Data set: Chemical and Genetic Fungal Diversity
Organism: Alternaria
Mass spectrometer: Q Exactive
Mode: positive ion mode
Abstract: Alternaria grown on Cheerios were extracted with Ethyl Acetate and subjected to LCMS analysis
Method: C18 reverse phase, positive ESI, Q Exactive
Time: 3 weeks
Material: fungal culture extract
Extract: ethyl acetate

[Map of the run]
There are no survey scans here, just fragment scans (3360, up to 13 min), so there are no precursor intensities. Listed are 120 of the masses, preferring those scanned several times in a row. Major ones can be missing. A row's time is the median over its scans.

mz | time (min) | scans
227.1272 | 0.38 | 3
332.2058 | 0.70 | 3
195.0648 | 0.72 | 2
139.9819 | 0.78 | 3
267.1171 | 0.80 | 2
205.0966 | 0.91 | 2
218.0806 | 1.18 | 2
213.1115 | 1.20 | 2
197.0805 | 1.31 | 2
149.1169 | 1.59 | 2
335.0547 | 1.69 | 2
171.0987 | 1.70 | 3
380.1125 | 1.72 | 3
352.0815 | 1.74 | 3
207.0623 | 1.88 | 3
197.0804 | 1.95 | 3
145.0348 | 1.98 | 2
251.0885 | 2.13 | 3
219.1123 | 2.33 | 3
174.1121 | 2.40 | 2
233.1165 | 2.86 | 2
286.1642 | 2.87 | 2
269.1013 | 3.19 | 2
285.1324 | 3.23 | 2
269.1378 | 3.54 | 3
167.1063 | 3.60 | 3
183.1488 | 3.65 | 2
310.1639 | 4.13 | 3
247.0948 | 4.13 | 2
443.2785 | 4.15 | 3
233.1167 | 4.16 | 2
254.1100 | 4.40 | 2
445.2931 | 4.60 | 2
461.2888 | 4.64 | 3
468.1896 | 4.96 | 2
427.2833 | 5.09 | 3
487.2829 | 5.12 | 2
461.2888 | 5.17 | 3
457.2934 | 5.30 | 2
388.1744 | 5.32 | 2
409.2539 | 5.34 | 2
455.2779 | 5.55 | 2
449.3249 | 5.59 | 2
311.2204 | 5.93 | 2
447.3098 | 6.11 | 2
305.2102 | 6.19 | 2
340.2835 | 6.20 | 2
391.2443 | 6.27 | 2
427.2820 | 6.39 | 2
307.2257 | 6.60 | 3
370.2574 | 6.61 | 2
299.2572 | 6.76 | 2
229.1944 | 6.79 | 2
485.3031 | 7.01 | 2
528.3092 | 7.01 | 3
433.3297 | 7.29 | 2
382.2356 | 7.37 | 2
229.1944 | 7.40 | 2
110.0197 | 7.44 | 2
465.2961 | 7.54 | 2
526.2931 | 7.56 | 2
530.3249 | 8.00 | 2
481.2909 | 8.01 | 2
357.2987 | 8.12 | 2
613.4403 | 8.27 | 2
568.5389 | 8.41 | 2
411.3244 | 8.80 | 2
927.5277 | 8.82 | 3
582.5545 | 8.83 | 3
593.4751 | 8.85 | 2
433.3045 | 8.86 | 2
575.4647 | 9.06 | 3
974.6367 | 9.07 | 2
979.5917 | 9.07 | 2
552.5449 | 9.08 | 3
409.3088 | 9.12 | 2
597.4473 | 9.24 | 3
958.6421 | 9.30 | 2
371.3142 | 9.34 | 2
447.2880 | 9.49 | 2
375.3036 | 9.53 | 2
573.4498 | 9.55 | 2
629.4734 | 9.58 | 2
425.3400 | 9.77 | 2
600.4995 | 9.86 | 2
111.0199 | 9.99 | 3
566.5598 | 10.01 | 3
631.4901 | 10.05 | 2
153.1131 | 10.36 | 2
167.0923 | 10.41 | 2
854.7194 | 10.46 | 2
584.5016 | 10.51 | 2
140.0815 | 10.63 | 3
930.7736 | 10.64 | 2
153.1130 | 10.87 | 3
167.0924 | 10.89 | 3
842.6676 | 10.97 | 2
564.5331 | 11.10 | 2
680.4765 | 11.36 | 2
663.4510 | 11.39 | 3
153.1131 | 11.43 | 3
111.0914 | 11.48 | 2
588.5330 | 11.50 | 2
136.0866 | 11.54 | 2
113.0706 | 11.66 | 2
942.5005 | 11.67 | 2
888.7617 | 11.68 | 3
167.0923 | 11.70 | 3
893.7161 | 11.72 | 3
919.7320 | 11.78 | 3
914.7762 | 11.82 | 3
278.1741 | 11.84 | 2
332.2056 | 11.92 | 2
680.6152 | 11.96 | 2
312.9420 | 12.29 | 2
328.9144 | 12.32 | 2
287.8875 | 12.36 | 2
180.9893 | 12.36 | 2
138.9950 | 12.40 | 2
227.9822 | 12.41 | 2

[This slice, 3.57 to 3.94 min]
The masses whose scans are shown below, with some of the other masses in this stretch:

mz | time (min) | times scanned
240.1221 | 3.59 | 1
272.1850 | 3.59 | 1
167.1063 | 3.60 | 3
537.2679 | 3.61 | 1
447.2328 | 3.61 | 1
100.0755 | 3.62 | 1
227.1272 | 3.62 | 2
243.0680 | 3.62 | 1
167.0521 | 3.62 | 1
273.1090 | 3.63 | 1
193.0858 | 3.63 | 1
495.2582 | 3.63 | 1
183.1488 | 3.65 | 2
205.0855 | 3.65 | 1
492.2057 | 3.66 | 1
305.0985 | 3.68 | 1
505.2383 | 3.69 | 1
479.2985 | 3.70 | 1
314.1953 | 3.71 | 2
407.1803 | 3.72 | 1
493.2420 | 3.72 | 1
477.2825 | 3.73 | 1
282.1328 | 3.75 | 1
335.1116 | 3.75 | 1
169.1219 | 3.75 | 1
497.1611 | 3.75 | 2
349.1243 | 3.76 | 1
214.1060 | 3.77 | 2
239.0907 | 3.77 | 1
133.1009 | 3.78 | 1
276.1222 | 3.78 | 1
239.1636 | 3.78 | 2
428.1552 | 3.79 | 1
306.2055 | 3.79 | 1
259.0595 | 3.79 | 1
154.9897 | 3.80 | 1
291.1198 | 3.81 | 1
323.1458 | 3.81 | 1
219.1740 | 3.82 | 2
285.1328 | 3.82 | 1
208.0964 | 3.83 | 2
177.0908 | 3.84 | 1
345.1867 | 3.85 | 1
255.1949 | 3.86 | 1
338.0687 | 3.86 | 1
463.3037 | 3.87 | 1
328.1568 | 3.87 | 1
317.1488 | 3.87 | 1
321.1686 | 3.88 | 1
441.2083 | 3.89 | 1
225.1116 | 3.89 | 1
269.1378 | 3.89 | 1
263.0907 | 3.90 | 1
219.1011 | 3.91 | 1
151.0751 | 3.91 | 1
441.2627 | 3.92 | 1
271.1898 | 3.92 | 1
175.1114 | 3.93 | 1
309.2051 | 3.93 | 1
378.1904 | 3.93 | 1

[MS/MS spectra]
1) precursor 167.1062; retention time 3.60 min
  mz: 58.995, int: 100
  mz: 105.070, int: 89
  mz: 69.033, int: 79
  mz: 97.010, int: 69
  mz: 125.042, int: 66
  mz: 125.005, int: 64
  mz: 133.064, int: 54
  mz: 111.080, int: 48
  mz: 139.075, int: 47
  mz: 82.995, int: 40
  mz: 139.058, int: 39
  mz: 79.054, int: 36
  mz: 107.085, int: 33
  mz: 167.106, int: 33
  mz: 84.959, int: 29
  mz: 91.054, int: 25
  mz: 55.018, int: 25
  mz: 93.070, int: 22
Ion formula C10H15O2+; adduct and structure open. Estimated probability 0.99.
Possible structures for C10H14O2 [M+H]+ (probability): Rotundifolone, CC(C)=C1CCC2(C)OC2C1=O (0.33); C=C(C)C1CC(=O)C2(C)OC2C1 (0.13); Mintlactone, CC1=C2CCC(C)CC2OC1=O (0.09); something else (0.45)
Annotated peaks: 55.018 = C3H3O+; 69.033 = C4H5O+; 79.054 = C6H7+; 91.054 = C7H7+; 93.070 = C7H9+; 105.070 = C8H9+; 107.085 = C8H11+; 111.080 = C7H11O+; 133.064 = C9H9O+; 139.075 = C8H11O2+; 167.106 = precursor

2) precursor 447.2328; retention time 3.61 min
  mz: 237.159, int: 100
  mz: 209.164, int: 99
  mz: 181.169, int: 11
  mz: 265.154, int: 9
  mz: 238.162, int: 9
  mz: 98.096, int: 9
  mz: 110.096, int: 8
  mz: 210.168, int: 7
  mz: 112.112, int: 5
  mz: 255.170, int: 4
Tentative formulas, best first: C20H35N2O9+ 0.57. Assuming C20H35N2O9+: fragments: 265.154 C14H21N2O3+, 237.159 C13H21N2O2+, 209.164 C12H21N2O+, 181.169 C11H21N2+, 112.112 C7H14N+, 110.096 C7H12N+, 98.096 C6H12N+.

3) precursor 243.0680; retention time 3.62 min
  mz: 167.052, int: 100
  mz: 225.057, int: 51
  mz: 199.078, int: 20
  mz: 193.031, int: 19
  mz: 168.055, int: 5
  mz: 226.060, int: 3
Ion C11H15O4S+, likely [M+H]+ of C11H14O4S; structure open. Estimated probability 0.99.
Possible structures for C11H14O4S [M+H]+ (probability): COC(=CC(=O)O)C1=C(C)SC(C)CC1=O (0.44); COC(=CC(=O)O)C1=C(C)SC(=O)CC1C (0.18); 3,4-diethyl-5-methoxycarbonylthiophene-2-carboxylic acid, CCc1c(C(=O)O)sc(C(=O)OC)c1CC (0.03); something else (0.35)
Annotated peaks: 167.052 = C9H11OS+; 193.031 = C10H9O2S+; 199.078 = C10H15O2S+; 225.057 = C11H13O3S+

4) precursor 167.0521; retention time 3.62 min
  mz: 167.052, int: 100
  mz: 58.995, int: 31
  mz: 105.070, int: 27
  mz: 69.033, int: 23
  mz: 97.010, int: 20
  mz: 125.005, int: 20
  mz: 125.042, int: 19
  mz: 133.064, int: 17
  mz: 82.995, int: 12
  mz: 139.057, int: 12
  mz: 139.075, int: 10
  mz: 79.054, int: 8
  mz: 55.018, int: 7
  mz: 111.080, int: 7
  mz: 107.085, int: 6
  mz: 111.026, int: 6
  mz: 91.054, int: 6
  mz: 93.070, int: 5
Tentative composition C9H11OS+. Estimated probability 0.63.
Annotated peaks: 55.018 = C3H3O+; 58.995 = C2H3S+; 69.033 = C4H5O+; 79.054 = C6H7+; 82.995 = C4H3S+; 91.054 = C7H7+; 93.070 = C7H9+; 97.010 = C5H5S+; 105.070 = C8H9+; 107.085 = C8H11+; 111.026 = C6H7S+; 125.005 = C6H5OS+; 125.042 = C7H9S+; 133.064 = C9H9O+; 139.057 = C8H11S+; 167.052 = precursor

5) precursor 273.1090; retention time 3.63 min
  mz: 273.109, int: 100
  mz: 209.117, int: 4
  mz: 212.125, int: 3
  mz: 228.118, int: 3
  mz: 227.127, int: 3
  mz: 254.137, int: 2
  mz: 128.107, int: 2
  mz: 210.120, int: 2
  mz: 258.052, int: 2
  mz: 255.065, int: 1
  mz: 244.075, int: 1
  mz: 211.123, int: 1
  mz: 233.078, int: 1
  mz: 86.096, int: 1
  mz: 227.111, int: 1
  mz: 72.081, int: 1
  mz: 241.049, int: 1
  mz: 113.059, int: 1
By mass alone: 128.107 C7H14NO+, 113.059 C6H9O2+, 86.096 C5H12N+, 72.081 C4H10N+. Commonly read as 86.096 (leucine or isoleucine immonium), though other structures fit.

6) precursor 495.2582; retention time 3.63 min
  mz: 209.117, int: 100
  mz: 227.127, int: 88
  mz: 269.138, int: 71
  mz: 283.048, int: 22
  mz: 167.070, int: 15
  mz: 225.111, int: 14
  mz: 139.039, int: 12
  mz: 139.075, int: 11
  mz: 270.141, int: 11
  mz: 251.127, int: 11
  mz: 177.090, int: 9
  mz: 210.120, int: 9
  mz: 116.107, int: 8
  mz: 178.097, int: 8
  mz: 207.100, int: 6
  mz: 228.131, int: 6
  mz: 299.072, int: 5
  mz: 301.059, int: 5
By mass alone: 139.075 C8H11O2+, 139.039 C7H7O3+, 116.107 C6H14NO+.

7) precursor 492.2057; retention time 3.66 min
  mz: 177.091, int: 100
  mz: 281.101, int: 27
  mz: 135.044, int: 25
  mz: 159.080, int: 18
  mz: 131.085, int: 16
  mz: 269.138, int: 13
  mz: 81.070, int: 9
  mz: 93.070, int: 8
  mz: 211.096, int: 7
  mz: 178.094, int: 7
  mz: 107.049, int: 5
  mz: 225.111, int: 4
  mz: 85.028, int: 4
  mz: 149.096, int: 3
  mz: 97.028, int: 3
Tentative composition C21H34NO12+. Estimated probability 0.61.
Annotated peaks: 81.070 = C6H9+; 93.070 = C7H9+; 107.049 = C7H7O+; 131.085 = C10H11+; 135.044 = C8H7O2+; 159.080 = C11H11O+; 177.091 = C11H13O2+; 211.096 = C11H15O4+; 225.111 = C12H17O4+; 269.138 = C14H21O5+; 281.101 = C14H17O6+

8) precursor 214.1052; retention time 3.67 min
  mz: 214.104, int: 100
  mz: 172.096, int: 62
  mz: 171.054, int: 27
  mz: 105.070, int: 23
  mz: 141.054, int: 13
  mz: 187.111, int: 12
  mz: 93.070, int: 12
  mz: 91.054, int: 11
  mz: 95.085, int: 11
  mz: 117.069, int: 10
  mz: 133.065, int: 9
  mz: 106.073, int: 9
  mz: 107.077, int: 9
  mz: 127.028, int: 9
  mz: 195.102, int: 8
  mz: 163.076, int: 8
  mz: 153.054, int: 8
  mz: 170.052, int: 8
By mass alone: 172.096 C8H14NO3+, 153.054 C8H9O3+, 141.054 C7H9O3+, 105.070 C8H9+, 95.085 C7H11+, 93.070 C7H9+, 91.054 C7H7+. Commonly read as 91.054 (benzyl or tropylium), though other structures fit.

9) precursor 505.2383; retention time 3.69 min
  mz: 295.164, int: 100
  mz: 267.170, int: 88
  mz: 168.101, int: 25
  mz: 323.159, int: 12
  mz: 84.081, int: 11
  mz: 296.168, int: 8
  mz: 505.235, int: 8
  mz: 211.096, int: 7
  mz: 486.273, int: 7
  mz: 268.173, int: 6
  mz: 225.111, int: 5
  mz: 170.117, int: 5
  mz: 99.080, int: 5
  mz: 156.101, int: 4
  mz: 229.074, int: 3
Tentative formulas, best first: C23H41N2O6S2+ 0.67. Top candidate: [M+H]+ of C23H40N2O6S2. Assuming C23H41N2O6S2+: fragments: 295.164 C15H23N2O4+, 267.170 C14H23N2O3+, 225.111 C12H17O4+, 211.096 C11H15O4+, 170.117 C9H16NO2+, 168.101 C9H14NO2+, 99.080 C6H11O+, 84.081 C5H10N+.

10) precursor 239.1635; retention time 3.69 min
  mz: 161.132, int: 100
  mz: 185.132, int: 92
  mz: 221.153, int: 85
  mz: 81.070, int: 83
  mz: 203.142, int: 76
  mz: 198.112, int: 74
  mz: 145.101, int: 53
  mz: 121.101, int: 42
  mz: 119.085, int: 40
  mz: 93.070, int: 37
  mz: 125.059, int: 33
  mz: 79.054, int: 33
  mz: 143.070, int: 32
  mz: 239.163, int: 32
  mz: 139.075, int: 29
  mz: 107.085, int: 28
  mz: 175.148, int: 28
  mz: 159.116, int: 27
Ion formula C14H23O3+; adduct and structure open. Estimated probability 1.00.
Annotated peaks: 79.054 = C6H7+; 81.070 = C6H9+; 93.070 = C7H9+; 107.085 = C8H11+; 119.085 = C9H11+; 125.059 = C7H9O2+; 139.075 = C8H11O2+; 143.070 = C7H11O3+; 145.101 = C11H13+; 159.116 = C12H15+; 161.132 = C12H17+; 175.148 = C13H19+; 185.132 = C14H17+; 203.142 = C14H19O+; 221.153 = C14H21O2+; 239.163 = precursor

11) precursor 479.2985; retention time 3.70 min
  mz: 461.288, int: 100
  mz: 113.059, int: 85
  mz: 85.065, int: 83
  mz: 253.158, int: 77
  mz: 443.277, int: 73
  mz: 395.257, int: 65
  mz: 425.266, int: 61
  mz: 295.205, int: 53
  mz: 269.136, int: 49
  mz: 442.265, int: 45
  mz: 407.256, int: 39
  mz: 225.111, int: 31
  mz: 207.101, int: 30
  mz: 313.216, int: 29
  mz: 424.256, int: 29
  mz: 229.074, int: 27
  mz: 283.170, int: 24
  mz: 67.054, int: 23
Ion C27H43O7+, likely [M+H]+ of C27H42O7; structure open. Estimated probability 0.85.
Annotated peaks: 67.054 = C5H7+; 85.065 = C5H9O+; 113.059 = C6H9O2+; 207.101 = C12H15O3+; 225.111 = C12H17O4+; 253.158 = C18H21O+; 313.216 = C21H29O2+; 395.257 = C26H35O3+; 407.256 = C27H35O3+; 425.266 = C27H37O4+; 443.277 = C27H39O5+; 461.288 = C27H41O6+

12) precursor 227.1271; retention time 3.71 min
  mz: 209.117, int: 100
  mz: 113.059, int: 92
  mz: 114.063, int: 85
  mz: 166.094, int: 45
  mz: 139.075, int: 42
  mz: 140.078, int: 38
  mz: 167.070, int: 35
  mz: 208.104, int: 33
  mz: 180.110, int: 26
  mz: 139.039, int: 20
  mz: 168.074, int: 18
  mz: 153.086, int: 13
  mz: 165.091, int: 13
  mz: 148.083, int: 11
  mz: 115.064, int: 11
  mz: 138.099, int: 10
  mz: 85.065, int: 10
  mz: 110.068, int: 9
Ion C12H19O4+, likely [M+H]+ of C12H18O4; structure open. Estimated probability 0.81.
Possible structures for C12H18O4 [M+H]+ (probability): Pyrenocine Q, CCCCC(O)c1cc(OC)c(C)c(=O)o1 (0.21); Scopupyrone, COc1cc(C(C)CC(C)O)oc(=O)c1C (0.13); something else (0.66)
Annotated peaks: 85.065 = C5H9O+; 113.059 = C6H9O2+; 139.039 = C7H7O3+; 139.075 = C8H11O2+; 165.091 = C10H13O2+; 167.070 = C9H11O3+; 209.117 = C12H17O3+

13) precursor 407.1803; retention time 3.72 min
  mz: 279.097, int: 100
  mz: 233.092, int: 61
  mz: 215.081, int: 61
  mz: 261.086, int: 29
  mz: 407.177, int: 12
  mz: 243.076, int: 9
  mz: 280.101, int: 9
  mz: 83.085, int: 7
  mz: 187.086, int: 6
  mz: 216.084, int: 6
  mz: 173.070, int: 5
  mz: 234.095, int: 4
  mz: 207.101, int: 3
Tentative composition C20H27N2O7+. Estimated probability 0.67.
Annotated peaks: 83.085 = C6H11+; 173.070 = C10H9N2O+; 187.086 = C11H11N2O+; 215.081 = C12H11N2O2+; 233.092 = C12H13N2O3+; 243.076 = C13H11N2O3+; 261.086 = C13H13N2O4+; 279.097 = C13H15N2O5+; 407.177 = precursor

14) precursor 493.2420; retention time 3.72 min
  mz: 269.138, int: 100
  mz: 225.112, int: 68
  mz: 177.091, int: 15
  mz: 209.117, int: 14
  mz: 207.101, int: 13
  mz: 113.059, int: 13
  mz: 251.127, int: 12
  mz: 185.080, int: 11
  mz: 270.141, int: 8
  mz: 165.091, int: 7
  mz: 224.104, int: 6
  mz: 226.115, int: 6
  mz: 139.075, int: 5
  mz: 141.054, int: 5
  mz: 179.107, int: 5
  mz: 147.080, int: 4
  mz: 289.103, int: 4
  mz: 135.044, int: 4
Tentative composition C26H37O9+. Estimated probability 0.81.
Annotated peaks: 113.059 = C6H9O2+; 135.044 = C8H7O2+; 139.075 = C8H11O2+; 141.054 = C7H9O3+; 147.080 = C10H11O+; 165.091 = C10H13O2+; 177.091 = C11H13O2+; 179.107 = C11H15O2+; 185.080 = C9H13O4+; 207.101 = C12H15O3+; 209.117 = C12H17O3+; 225.112 = C12H17O4+; 251.127 = C14H19O4+; 269.138 = C14H21O5+

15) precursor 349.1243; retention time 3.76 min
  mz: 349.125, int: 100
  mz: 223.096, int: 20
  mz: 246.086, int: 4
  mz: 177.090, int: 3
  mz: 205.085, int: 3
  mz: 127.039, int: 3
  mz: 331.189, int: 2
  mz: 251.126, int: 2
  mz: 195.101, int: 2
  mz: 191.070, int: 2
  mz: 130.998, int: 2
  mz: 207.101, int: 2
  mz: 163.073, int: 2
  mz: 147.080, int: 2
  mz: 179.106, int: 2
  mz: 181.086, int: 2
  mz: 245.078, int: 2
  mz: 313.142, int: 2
Tentative composition C16H22NaO7+. Estimated probability 0.86.
Annotated peaks: 127.039 = C6H7O3+; 130.998 = C4H3O5+; 147.080 = C10H11O+; 163.073 = C8H12NaO2+; 177.090 = C11H13O2+; 179.106 = C11H15O2+; 181.086 = C10H13O3+; 191.070 = C11H11O3+; 195.101 = C11H15O3+; 205.085 = C12H13O3+; 207.101 = C12H15O3+; 223.096 = C12H15O4+; 245.078 = C12H14NaO4+; 246.086 = C12H15NaO4+•; 251.126 = C14H19O4+; 349.125 = precursor

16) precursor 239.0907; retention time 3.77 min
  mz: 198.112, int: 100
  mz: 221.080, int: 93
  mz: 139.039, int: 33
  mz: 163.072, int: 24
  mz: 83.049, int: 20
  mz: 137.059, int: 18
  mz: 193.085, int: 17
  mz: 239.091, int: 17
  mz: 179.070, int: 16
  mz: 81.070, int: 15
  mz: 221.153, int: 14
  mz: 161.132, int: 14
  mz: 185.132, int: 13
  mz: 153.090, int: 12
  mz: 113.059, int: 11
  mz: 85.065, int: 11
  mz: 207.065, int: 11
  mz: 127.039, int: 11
Ion formula C12H15O5+; adduct and structure open. Estimated probability 0.98.
Annotated peaks: 81.070 = C6H9+; 83.049 = C5H7O+; 85.065 = C5H9O+; 113.059 = C6H9O2+; 127.039 = C6H7O3+; 137.059 = C8H9O2+; 139.039 = C7H7O3+; 153.090 = C9H13O2+; 179.070 = C10H11O3+; 193.085 = C11H13O3+; 207.065 = C11H11O4+; 221.080 = C12H13O4+; 239.091 = precursor

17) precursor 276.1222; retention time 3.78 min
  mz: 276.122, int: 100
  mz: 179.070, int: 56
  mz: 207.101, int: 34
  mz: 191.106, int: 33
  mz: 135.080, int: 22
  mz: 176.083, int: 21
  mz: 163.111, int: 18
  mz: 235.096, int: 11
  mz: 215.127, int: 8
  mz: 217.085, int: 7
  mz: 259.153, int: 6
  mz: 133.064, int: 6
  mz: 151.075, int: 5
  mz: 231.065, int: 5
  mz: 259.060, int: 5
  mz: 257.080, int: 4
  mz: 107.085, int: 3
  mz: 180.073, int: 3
Ion formula C15H18NO4+; adduct and structure open. Estimated probability 0.97.
Annotated peaks: 107.085 = C8H11+; 133.064 = C9H9O+; 135.080 = C9H11O+; 151.075 = C9H11O2+; 163.111 = C11H15O+; 176.083 = C11H12O2+•; 179.070 = C10H11O3+; 191.106 = C12H15O2+; 207.101 = C12H15O3+; 217.085 = C13H13O3+; 231.065 = C13H11O4+; 235.096 = C13H15O4+; 276.122 = precursor

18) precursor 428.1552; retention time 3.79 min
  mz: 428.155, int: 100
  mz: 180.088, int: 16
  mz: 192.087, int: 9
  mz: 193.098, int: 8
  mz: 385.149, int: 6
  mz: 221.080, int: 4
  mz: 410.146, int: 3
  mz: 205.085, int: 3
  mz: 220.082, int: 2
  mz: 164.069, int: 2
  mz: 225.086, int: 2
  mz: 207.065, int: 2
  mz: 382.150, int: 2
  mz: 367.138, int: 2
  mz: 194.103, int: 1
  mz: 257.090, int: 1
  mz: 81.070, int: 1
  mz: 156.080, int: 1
Tentative composition C20H22N5O6+. Estimated probability 0.51.
Annotated peaks: 81.070 = C6H9+; 156.080 = C11H10N+; 164.069 = C7H8N4O+•; 180.088 = C7H10N5O+; 192.087 = C8H10N5O+; 205.085 = C12H13O3+; 207.065 = C11H11O4+; 220.082 = C9H10N5O2+; 221.080 = C12H13O4+; 225.086 = C10H13N2O4+; 367.138 = C19H19N4O4+; 382.150 = C19H20N5O4+; 385.149 = C19H21N4O5+; 410.146 = C20H20N5O5+; 428.155 = precursor

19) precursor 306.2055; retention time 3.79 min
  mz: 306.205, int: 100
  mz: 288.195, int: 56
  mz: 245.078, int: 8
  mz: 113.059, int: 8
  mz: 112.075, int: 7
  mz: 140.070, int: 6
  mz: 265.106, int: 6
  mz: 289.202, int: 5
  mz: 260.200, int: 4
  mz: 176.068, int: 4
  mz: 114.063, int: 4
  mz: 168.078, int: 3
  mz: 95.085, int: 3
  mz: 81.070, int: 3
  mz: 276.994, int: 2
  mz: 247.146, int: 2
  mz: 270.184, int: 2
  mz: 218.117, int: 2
Ion formula C18H28NO3+; adduct and structure open. Estimated probability 1.00.
Annotated peaks: 81.070 = C6H9+; 95.085 = C7H11+; 112.075 = C6H10NO+; 113.059 = C6H9O2+; 140.070 = C7H10NO2+; 218.117 = C13H16NO2+; 260.200 = C17H26NO+; 270.184 = C18H24NO+; 288.195 = C18H26NO2+; 306.205 = precursor

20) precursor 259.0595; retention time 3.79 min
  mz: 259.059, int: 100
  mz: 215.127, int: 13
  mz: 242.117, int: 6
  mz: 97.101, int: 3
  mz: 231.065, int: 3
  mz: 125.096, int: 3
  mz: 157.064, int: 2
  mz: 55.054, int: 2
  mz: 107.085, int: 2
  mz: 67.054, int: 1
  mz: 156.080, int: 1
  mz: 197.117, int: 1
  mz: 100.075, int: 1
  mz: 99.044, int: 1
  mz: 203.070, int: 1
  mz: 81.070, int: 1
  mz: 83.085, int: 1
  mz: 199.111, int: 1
Tentative composition C14H11O5+.

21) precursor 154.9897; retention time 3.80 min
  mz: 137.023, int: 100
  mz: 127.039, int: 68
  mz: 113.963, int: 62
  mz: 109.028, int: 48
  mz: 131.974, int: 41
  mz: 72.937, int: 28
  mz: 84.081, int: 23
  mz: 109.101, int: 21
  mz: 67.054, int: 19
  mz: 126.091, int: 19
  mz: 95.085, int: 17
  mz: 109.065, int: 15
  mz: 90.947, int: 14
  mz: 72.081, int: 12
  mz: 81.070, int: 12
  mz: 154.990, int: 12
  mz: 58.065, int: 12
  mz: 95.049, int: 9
Reads as iron adduct ion (FeC4H7N2O+). Estimated probability 0.93.

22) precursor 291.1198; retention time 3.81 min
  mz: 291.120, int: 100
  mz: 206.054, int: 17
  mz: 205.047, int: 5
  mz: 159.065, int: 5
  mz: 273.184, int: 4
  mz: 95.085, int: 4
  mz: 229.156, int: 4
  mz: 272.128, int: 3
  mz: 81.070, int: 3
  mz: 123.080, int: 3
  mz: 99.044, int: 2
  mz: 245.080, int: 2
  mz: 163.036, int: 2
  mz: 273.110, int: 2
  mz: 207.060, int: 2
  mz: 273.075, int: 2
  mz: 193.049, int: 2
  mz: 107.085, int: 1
Tentative composition C14H20NaO5+. Estimated probability 0.88.
Possible structures for C14H20O5 [M+Na]+ (probability): CCCCCc1oc(CCC(=O)O)c(C(=O)O)c1C (0.10); something else (0.90)
Annotated peaks: 81.070 = C6H9+; 95.085 = C7H11+; 99.044 = C5H7O2+; 107.085 = C8H11+; 123.080 = C8H11O+; 159.065 = C7H11O4+; 163.036 = C7H8NaO3+; 193.049 = C10H9O4+; 205.047 = C9H10NaO4+; 206.054 = C9H11NaO4+•; 291.120 = precursor

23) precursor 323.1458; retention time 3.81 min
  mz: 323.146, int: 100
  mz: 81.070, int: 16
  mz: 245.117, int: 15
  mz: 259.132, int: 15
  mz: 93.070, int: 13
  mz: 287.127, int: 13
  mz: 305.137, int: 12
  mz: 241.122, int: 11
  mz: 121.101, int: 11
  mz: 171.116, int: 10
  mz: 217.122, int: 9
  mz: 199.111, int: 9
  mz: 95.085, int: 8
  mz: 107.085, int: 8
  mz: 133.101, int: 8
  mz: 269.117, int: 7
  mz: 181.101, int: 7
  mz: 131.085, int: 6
Tentative composition C15H24NaO6+. Estimated probability 0.59.
Annotated peaks: 81.070 = C6H9+; 93.070 = C7H9+; 95.085 = C7H11+; 107.085 = C8H11+; 131.085 = C10H11+; 133.101 = C10H13+; 171.116 = C13H15+; 181.101 = C14H13+; 199.111 = C14H15O+; 217.122 = C14H17O2+; 245.117 = C15H17O3+; 323.146 = precursor

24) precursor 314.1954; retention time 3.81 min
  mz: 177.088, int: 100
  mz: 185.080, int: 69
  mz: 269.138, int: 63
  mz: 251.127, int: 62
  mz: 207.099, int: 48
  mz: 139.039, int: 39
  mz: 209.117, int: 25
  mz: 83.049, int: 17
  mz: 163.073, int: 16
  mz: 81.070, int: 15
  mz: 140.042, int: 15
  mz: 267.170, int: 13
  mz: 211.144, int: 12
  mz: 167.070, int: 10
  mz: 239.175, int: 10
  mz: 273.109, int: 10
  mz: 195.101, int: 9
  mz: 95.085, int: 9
Ion formula C16H28NO5+; adduct and structure open. A better scan would help confirm this. Estimated probability 0.93.
Annotated peaks: 81.070 = C6H9+; 83.049 = C5H7O+; 95.085 = C7H11+; 139.039 = C7H7O3+; 167.070 = C9H11O3+; 185.080 = C9H13O4+; 195.101 = C11H15O3+; 209.117 = C12H17O3+; 251.127 = C14H19O4+; 269.138 = C14H21O5+

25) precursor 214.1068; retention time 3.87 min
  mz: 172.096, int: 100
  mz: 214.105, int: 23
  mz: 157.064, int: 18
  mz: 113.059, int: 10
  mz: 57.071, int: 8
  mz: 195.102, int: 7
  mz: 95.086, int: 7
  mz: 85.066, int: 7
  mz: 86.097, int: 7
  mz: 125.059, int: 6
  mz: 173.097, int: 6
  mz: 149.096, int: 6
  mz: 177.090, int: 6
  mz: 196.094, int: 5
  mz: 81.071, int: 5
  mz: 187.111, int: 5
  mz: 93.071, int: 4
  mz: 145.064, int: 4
Ion formula C10H16NO4+; adduct and structure open. A better scan would help confirm this. Estimated probability 0.98.
Annotated peaks: 113.059 = C6H9O2+; 125.059 = C7H9O2+; 172.096 = C8H14NO3+; 214.105 = precursor

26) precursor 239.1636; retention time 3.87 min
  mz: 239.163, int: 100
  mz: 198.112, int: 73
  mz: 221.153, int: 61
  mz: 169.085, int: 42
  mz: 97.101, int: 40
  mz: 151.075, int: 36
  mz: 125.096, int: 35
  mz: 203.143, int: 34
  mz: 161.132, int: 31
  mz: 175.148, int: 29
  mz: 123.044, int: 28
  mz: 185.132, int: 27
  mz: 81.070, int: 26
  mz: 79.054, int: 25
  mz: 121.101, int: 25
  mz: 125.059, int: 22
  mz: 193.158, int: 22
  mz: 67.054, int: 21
Ion formula C14H23O3+; adduct and structure open. Estimated probability 1.00.
Annotated peaks: 67.054 = C5H7+; 79.054 = C6H7+; 81.070 = C6H9+; 97.101 = C7H13+; 123.044 = C7H7O2+; 125.059 = C7H9O2+; 125.096 = C8H13O+; 151.075 = C9H11O2+; 161.132 = C12H17+; 169.085 = C9H13O3+; 175.148 = C13H19+; 185.132 = C14H17+; 193.158 = C13H21O+; 203.143 = C14H19O+; 221.153 = C14H21O2+; 239.163 = precursor

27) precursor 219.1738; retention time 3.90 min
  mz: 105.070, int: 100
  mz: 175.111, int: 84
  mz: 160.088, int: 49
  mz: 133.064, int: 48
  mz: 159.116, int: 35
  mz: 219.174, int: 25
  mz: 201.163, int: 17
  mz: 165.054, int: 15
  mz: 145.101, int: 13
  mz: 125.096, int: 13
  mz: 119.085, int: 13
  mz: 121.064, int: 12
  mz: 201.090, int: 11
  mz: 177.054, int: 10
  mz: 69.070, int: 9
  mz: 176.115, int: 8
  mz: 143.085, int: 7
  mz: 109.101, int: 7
Ion formula C15H23O+; adduct and structure open. Estimated probability 1.00.
Annotated peaks: 69.070 = C5H9+; 105.070 = C8H9+; 109.101 = C8H13+; 119.085 = C9H11+; 121.064 = C8H9O+; 125.096 = C8H13O+; 133.064 = C9H9O+; 145.101 = C11H13+; 159.116 = C12H15+; 175.111 = C12H15O+; 201.163 = C15H21+; 219.174 = precursor

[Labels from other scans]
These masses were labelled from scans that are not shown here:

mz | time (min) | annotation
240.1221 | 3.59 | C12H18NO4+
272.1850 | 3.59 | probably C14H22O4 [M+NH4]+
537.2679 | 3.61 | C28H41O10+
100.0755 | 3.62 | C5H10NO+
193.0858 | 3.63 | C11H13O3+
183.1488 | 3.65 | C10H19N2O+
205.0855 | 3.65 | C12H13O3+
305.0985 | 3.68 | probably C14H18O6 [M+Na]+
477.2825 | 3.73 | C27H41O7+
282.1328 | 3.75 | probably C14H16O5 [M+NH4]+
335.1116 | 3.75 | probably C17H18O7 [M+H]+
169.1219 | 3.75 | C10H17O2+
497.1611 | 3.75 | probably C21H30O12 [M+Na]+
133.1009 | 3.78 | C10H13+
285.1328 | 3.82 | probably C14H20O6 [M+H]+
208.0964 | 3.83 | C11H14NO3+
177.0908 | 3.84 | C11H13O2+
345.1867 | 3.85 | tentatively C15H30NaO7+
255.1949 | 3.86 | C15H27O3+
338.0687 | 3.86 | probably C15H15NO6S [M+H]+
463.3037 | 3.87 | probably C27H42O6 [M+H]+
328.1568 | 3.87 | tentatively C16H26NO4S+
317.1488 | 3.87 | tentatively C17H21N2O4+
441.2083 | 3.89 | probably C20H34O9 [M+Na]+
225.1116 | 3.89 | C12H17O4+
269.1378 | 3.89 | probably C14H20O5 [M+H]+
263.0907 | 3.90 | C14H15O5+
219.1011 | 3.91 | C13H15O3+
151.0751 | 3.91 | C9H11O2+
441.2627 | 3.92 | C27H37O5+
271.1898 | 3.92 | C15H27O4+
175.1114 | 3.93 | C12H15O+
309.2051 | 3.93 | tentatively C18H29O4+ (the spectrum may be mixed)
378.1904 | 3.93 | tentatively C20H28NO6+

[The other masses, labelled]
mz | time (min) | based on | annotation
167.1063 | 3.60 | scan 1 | C10H15O2+
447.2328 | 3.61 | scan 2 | unlabelled
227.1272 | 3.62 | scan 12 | probably C12H18O4 [M+H]+
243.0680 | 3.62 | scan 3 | probably C11H14O4S [M+H]+
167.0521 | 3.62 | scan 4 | tentatively C9H11OS+
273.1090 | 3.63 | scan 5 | unlabelled
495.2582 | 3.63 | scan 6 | unlabelled
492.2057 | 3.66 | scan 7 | tentatively C21H34NO12+
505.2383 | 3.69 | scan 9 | unlabelled
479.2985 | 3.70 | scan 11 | probably C27H42O7 [M+H]+
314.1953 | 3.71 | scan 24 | probably C16H28NO5+
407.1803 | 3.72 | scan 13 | tentatively C20H27N2O7+
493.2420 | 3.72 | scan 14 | tentatively C26H37O9+
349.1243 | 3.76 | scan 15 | tentatively C16H22NaO7+
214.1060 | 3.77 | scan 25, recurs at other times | probably C10H16NO4+ (perhaps background, or a peak's tail)
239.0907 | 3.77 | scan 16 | C12H15O5+
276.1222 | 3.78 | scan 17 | C15H18NO4+
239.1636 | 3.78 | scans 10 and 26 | C14H23O3+
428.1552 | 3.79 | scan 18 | tentatively C20H22N5O6+
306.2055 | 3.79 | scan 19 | C18H28NO3+
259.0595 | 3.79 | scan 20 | tentatively C14H11O5+
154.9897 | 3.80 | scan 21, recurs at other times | probably an iron adduct ion (perhaps background, or a peak's tail)
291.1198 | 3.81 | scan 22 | tentatively C14H20NaO5+
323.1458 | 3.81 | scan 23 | tentatively C15H24NaO6+
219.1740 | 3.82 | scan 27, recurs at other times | C15H23O+ (perhaps background, or a peak's tail)
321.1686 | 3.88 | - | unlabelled